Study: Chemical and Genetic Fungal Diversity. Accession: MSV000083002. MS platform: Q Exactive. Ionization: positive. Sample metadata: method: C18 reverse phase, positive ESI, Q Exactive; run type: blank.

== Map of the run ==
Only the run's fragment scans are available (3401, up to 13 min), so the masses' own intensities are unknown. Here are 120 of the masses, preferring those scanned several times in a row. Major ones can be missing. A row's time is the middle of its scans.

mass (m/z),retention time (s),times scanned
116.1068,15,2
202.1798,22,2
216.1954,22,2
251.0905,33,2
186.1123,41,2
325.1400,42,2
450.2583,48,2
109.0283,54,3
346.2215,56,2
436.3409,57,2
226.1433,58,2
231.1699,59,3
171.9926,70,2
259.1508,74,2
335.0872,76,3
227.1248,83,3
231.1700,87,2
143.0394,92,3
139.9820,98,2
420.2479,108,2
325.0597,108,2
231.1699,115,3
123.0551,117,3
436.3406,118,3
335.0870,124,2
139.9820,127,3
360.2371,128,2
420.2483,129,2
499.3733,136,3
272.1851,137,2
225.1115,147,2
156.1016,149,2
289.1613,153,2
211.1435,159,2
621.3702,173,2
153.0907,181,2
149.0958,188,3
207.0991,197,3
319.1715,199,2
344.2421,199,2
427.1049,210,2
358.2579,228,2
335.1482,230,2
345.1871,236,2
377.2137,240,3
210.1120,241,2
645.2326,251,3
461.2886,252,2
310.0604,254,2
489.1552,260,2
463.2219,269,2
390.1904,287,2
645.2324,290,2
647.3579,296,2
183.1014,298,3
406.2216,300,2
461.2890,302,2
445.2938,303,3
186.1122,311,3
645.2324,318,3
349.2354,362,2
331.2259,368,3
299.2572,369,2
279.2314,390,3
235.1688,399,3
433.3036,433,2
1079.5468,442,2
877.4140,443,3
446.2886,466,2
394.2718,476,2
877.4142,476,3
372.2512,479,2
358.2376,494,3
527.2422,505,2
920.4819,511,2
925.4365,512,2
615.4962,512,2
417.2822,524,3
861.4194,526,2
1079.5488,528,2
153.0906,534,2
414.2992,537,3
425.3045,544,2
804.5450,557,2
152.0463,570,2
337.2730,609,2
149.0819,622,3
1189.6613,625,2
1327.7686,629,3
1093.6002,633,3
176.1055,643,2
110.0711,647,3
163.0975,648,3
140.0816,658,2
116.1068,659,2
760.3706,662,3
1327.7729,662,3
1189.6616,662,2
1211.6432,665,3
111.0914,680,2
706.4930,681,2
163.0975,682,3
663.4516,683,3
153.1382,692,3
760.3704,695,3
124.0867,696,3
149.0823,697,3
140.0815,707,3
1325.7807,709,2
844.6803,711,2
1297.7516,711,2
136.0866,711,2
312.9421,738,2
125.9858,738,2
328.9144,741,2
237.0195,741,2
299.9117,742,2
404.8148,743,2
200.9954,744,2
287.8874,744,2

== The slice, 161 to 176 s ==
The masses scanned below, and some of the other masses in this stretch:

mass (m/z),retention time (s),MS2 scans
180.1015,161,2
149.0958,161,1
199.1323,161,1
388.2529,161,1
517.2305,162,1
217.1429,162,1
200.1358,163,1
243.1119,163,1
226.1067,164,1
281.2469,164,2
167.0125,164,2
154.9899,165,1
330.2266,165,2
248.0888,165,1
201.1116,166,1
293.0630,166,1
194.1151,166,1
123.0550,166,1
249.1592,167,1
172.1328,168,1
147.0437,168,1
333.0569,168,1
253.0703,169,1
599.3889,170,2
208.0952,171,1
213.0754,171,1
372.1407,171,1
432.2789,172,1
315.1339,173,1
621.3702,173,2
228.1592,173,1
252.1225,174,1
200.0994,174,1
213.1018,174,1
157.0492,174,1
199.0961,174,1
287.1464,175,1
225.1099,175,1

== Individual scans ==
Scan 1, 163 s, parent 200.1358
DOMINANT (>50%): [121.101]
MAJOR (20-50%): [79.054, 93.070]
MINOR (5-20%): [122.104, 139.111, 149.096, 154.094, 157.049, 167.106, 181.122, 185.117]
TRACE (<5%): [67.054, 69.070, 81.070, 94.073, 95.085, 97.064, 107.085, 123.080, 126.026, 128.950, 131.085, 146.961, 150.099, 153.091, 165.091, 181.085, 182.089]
Ion C11H19O3+, likely [M+H]+ of C11H18O3; structure open. The selected precursor is its M+1 isotope peak.

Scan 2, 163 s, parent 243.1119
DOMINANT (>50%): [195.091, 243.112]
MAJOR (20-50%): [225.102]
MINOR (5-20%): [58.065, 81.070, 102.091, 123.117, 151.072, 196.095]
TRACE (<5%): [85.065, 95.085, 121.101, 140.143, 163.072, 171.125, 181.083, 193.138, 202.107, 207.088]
The ion is C14H15N2O2+.
Annotated peaks: 243.112 = C14H15N2O2+ (precursor) | 225.102 = C14H13N2O+ loss of H2O | 195.091 = C13H11N2+ loss of CH4O2 | 81.070 = C6H9+ | 58.065 = C3H8N+

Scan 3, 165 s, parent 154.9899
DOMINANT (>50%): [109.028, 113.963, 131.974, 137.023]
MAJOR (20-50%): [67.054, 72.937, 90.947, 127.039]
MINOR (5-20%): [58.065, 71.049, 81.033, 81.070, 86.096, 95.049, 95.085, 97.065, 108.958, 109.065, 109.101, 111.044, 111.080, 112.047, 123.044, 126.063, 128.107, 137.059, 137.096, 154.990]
Probably not a sample metabolite as such: iron adduct ion, FeC4H7N2O+.

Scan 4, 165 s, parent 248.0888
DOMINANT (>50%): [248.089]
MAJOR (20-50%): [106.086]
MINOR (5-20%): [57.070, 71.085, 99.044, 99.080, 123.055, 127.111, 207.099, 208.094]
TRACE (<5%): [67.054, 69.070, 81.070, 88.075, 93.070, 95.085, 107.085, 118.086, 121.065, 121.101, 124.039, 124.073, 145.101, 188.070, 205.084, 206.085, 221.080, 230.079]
Tentative composition C11H15NNaO4+.
Annotated peaks: 248.089 = C11H15NNaO4+ (precursor) | 230.079 = C11H13NNaO3+ loss of H2O | 188.070 = C11H10NO2+ | 127.111 = C8H15O+ | 124.073 = C5H11NNaO+ | 124.039 = C6H6NO2+ | 121.101 = C9H13+ | 121.065 = C8H9O+ | 118.086 = C5H12NO2+ | 107.085 = C8H11+ | 106.086 = C4H12NO2+ | 99.080 = C6H11O+ | 99.044 = C5H7O2+ | 95.085 = C7H11+ | 93.070 = C7H9+ | 88.075 = C4H10NO+ | 81.070 = C6H9+ | 71.085 = C5H11+ | 69.070 = C5H9+ | 67.054 = C5H7+ | 57.070 = C4H9+

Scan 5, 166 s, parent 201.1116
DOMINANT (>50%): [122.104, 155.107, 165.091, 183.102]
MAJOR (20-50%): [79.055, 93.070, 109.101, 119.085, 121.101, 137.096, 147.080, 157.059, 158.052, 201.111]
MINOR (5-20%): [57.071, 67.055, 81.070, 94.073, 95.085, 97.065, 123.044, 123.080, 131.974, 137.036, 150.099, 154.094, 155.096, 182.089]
Ion C10H17O4+, likely [M+H]+ of C10H16O4; structure open.
Annotated peaks: 201.111 = C10H17O4+ (precursor) | 183.102 = C10H15O3+ loss of H2O | 165.091 = C10H13O2+ loss of 2 H2O | 155.107 = C9H15O2+ loss of CH2O2 | 147.080 = C10H11O+ loss of 3 H2O | 137.096 = C9H13O+ loss of CH2O2 + H2O | 123.080 = C8H11O+ loss of C2H6O3 | 123.044 = C7H7O2+ | 121.101 = C9H13+ loss of CH4O4 | 119.085 = C9H11+ | 109.101 = C8H13+ loss of C2H4O4 | 97.065 = C6H9O+ | 95.085 = C7H11+ | 93.070 = C7H9+ | 81.070 = C6H9+ | 79.055 = C6H7+ | 67.055 = C5H7+

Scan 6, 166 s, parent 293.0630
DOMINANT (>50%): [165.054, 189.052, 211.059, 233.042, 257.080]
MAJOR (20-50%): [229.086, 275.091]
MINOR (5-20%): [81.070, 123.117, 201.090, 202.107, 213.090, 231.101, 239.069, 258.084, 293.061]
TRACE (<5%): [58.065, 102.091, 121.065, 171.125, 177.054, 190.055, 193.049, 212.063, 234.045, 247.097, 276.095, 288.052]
Tentative composition C12H14NaO7+.
Annotated peaks: 293.061 = C12H14NaO7+ (precursor) | 233.042 = C10H10NaO5+ loss of C2H4O2 | 211.059 = C10H11O5+ loss of C2H3NaO2 | 189.052 = C9H10NaO3+ | 177.054 = C10H9O3+ | 165.054 = C9H9O3+ | 81.070 = C6H9+

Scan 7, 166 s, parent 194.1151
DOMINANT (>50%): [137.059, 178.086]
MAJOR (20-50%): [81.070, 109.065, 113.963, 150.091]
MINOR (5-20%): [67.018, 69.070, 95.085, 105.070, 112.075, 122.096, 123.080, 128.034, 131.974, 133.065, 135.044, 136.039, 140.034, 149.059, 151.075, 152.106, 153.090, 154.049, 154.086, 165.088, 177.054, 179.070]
Fragments with one fitting formula: 154.086 C8H12NO2+, 152.106 C9H14NO+, 150.091 C9H12NO+, 122.096 C8H12N+, 112.075 C6H10NO+, 95.085 C7H11+, 81.070 C6H9+, 69.070 C5H9+. No confident formula. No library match.

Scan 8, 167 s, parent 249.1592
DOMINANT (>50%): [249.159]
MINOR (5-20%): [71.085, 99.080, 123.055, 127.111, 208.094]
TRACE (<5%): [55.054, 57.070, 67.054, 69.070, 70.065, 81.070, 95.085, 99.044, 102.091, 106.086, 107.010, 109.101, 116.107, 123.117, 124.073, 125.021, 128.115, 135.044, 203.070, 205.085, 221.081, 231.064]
Tentative composition C14H21N2O2+. This ion alone may not settle the call.
Annotated peaks: 249.159 = C14H21N2O2+ (precursor) | 127.111 = C8H15O+ | 123.117 = C9H15+ | 123.055 = C6H7N2O+ | 116.107 = C6H14NO+ | 109.101 = C8H13+ | 106.086 = C4H12NO2+ | 102.091 = C5H12NO+ | 99.080 = C6H11O+ | 99.044 = C5H7O2+ | 95.085 = C7H11+ | 81.070 = C6H9+ | 71.085 = C5H11+ | 67.054 = C5H7+

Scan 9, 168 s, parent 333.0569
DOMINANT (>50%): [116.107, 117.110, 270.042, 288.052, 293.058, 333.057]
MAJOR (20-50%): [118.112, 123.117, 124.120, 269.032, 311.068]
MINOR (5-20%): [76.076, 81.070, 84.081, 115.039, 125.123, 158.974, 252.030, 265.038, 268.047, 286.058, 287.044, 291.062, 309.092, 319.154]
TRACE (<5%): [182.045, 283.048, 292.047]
Tentative composition C14H14NaO8+. This ion alone may not settle the call. Some main peaks are unassigned, so the spectrum may be mixed.

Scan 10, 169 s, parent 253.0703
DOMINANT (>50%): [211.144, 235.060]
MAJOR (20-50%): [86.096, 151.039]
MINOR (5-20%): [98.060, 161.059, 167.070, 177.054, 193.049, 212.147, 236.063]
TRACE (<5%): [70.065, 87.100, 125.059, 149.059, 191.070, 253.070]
Mass differences fit H2O to 235.060, C2H4O2 to 193.049. Fragments with one fitting formula: 98.060 C5H8NO+. No confident formula. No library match.

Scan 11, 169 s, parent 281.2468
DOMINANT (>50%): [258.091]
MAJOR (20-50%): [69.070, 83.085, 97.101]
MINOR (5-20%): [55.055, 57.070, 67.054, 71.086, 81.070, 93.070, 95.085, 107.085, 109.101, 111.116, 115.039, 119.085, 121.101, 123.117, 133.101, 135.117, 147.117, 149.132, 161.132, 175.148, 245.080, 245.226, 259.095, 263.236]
The ion is C18H33O2+.
Annotated peaks: 263.236 = C18H31O+ loss of H2O | 245.226 = C18H29+ loss of 2 H2O | 149.132 = C11H17+ | 147.117 = C11H15+ | 135.117 = C10H15+ | 133.101 = C10H13+ | 123.117 = C9H15+ | 121.101 = C9H13+ | 119.085 = C9H11+ | 111.116 = C8H15+ | 109.101 = C8H13+ | 107.085 = C8H11+ | 97.101 = C7H13+ | 95.085 = C7H11+ | 93.070 = C7H9+ | 83.085 = C6H11+ | 81.070 = C6H9+ | 71.086 = C5H11+ | 69.070 = C5H9+ | 67.054 = C5H7+ | 57.070 = C4H9+ | 55.055 = C4H7+

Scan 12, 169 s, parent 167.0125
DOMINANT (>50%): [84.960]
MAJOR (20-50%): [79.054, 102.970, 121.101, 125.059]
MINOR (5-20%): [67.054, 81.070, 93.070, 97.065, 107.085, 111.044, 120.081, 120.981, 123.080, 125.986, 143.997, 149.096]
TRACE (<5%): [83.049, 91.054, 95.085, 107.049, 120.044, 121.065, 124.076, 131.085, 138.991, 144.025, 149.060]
Probably not a sample metabolite as such: calcium adduct ion, CaC5H7N2O2+. This scan alone may not settle the call.

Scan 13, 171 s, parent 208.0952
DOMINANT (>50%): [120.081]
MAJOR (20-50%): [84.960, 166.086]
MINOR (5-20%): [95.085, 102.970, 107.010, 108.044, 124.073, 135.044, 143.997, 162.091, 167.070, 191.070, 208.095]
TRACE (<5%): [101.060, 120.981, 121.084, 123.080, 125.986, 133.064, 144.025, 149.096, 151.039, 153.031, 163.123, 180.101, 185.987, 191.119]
Likely N-acetylphenylalanine, CC(=O)NC(Cc1ccccc1)C(=O)O (C11H13NO3, [M+H]+). Likely class: Carboxylic acids and derivatives.
Structure candidates for C11H13NO3 [M+H]+, most likely first: N-acetylphenylalanine, CC(=O)NC(Cc1ccccc1)C(=O)O, p=88% | none of these, p=12%
Annotated peaks: 208.095 = C11H14NO3+ (precursor) | 191.070 = C11H11O3+ loss of NH3 | 180.101 = C10H14NO2+ loss of CO | 167.070 = C9H11O3+ loss of C2H3N | 166.086 = C9H12NO2+ loss of C2H2O | 162.091 = C10H12NO+ loss of CH2O2 | 149.096 = C10H13O+ loss of CHNO2 | 135.044 = C8H7O2+ loss of C3H7NO | 120.081 = C8H10N+ phenylalanine immonium | 108.044 = C6H6NO+ | 95.085 = C7H11+

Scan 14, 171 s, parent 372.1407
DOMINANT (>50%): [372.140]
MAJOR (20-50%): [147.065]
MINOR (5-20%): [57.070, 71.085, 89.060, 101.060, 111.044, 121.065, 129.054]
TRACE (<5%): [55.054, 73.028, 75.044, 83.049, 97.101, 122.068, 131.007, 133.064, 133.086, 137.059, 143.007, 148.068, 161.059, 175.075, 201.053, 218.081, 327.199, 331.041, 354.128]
Tentative composition C18H23NNaO6+. This ion alone may not settle the call.
Annotated peaks: 372.140 = C18H23NNaO6+ (precursor) | 218.081 = C12H12NO3+ | 201.053 = C12H9O3+ | 175.075 = C11H11O2+ | 161.059 = C10H9O2+ | 147.065 = C6H11O4+ | 137.059 = C8H9O2+ | 133.086 = C6H13O3+ | 133.064 = C9H9O+ | 129.054 = C6H9O3+ | 121.065 = C8H9O+ | 111.044 = C6H7O2+ | 101.060 = C5H9O2+ | 97.101 = C7H13+ | 89.060 = C4H9O2+ | 83.049 = C5H7O+ | 75.044 = C3H7O2+ | 73.028 = C3H5O2+ | 71.085 = C5H11+ | 57.070 = C4H9+ | 55.054 = C4H7+

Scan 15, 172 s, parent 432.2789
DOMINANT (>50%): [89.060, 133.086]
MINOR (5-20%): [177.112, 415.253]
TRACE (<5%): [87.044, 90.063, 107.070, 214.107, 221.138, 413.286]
Likely Nonaethylene glycol, OCCOCCOCCOCCOCCOCCOCCOCCOCCO (C18H38O10, [M+NH4]+). Likely class: Organooxygen compounds.
Structure candidates for C18H38O10 [M+NH4]+, most likely first: Nonaethylene glycol, OCCOCCOCCOCCOCCOCCOCCOCCOCCO, p=88% | none of these, p=12%
Annotated peaks: 415.253 = C18H39O10+ loss of NH3 | 177.112 = C8H17O4+ | 133.086 = C6H13O3+ | 89.060 = C4H9O2+ | 87.044 = C4H7O2+

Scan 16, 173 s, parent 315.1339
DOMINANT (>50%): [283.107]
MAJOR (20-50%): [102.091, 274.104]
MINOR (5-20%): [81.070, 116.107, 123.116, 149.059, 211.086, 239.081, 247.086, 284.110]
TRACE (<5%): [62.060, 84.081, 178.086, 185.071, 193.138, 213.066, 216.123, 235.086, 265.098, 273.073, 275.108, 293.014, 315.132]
Tentative composition C17H19N2O4+.
Annotated peaks: 315.132 = C17H19N2O4+ (precursor) | 283.107 = C16H15N2O3+ loss of CH4O | 247.086 = C16H11N2O+ | 239.081 = C14H11N2O2+ loss of C3H8O2 | 211.086 = C13H11N2O+ | 178.086 = C10H12NO2+ | 149.059 = C9H9O2+ | 123.116 = C9H15+ | 102.091 = C5H12NO+ | 81.070 = C6H9+

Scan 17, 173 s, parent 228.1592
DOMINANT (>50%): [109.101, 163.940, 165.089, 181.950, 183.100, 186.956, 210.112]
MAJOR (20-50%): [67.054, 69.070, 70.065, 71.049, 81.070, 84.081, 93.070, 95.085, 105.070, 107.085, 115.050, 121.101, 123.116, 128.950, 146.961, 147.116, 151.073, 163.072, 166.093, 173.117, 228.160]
The ion is C12H22NO3+. This scan alone may not settle the call.

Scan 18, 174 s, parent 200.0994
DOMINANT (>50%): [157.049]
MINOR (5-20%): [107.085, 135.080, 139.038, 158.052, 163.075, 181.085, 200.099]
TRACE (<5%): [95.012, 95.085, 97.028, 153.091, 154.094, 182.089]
Ion C10H15O4+, likely [M+H]+ of C10H14O4; structure open. The selected precursor is its M+1 isotope peak.

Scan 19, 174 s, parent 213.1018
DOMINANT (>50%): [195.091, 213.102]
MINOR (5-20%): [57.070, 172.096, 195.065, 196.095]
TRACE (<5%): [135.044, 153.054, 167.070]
Ion C13H13N2O+, likely [M+H]+ of C13H12N2O; structure open.
Structure candidates for C13H12N2O [M+H]+, most likely first: Cordysinin C, CC(O)c1nccc2c1[nH]c1ccccc12, p=16% | 2-(9H-beta-Carbolin-1-yl)ethanol, OCCc1nccc2c1[nH]c1ccccc12, p=10% | none of these, p=74%
Annotated peaks: 213.102 = C13H13N2O+ (precursor) | 195.091 = C13H11N2+ loss of H2O

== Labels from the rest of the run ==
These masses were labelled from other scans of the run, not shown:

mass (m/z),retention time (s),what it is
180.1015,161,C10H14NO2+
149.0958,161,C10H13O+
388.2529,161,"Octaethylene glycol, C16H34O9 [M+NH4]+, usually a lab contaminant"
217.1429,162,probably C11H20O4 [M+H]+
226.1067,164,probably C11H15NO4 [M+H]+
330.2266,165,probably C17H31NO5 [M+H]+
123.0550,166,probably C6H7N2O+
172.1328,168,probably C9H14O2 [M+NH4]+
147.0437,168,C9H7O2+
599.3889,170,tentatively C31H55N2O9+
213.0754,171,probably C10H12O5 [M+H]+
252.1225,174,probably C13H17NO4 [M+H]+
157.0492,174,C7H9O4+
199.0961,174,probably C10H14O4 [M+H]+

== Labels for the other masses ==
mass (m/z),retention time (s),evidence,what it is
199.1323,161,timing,probably [M+H-H2O]+ of the molecule that gives 217.1429 (C11H20O4)
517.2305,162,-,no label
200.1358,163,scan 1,perhaps an isotope peak of C11H19O3+
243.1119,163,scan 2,C14H15N2O2+
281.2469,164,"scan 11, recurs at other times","C18H33O2+ (perhaps background, or a peak's tail)"
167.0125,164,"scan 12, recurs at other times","probably a calcium adduct ion (perhaps background, or a peak's tail)"
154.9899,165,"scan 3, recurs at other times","probably an iron adduct ion (perhaps background, or a peak's tail)"
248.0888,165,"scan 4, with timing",probably [M+Na]+ of the molecule that gives 226.1067 (C11H15NO4)
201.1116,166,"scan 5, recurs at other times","probably C10H16O4 [M+H]+ (perhaps background, or a peak's tail)"
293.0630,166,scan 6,tentatively C12H14NaO7+
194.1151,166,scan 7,no label
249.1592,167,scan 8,tentatively C14H21N2O2+
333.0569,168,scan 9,tentatively C14H14NaO8+ (the spectrum may be mixed)
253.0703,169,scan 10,no label
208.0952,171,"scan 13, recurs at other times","likely N-acetylphenylalanine, C11H13NO3 [M+H]+ (perhaps background, or a peak's tail)"
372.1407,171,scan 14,tentatively C18H23NNaO6+
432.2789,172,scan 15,"likely Nonaethylene glycol, C18H38O10 [M+NH4]+, usually a lab contaminant"
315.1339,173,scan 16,tentatively C17H19N2O4+
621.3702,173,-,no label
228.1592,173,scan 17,probably C12H22NO3+
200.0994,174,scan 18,perhaps an isotope peak of C10H15O4+
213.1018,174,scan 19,probably C13H12N2O [M+H]+
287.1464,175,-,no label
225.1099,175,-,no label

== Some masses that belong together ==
- At 162 s, 2 masses probably come from one molecule, C11H20O4: 217.1429 [M+H]+ and 199.1323 [M+H-H2O]+.
- At 164 s, 2 masses probably come from one molecule, C11H15NO4: 226.1067 [M+H]+ and 248.0888 [M+Na]+.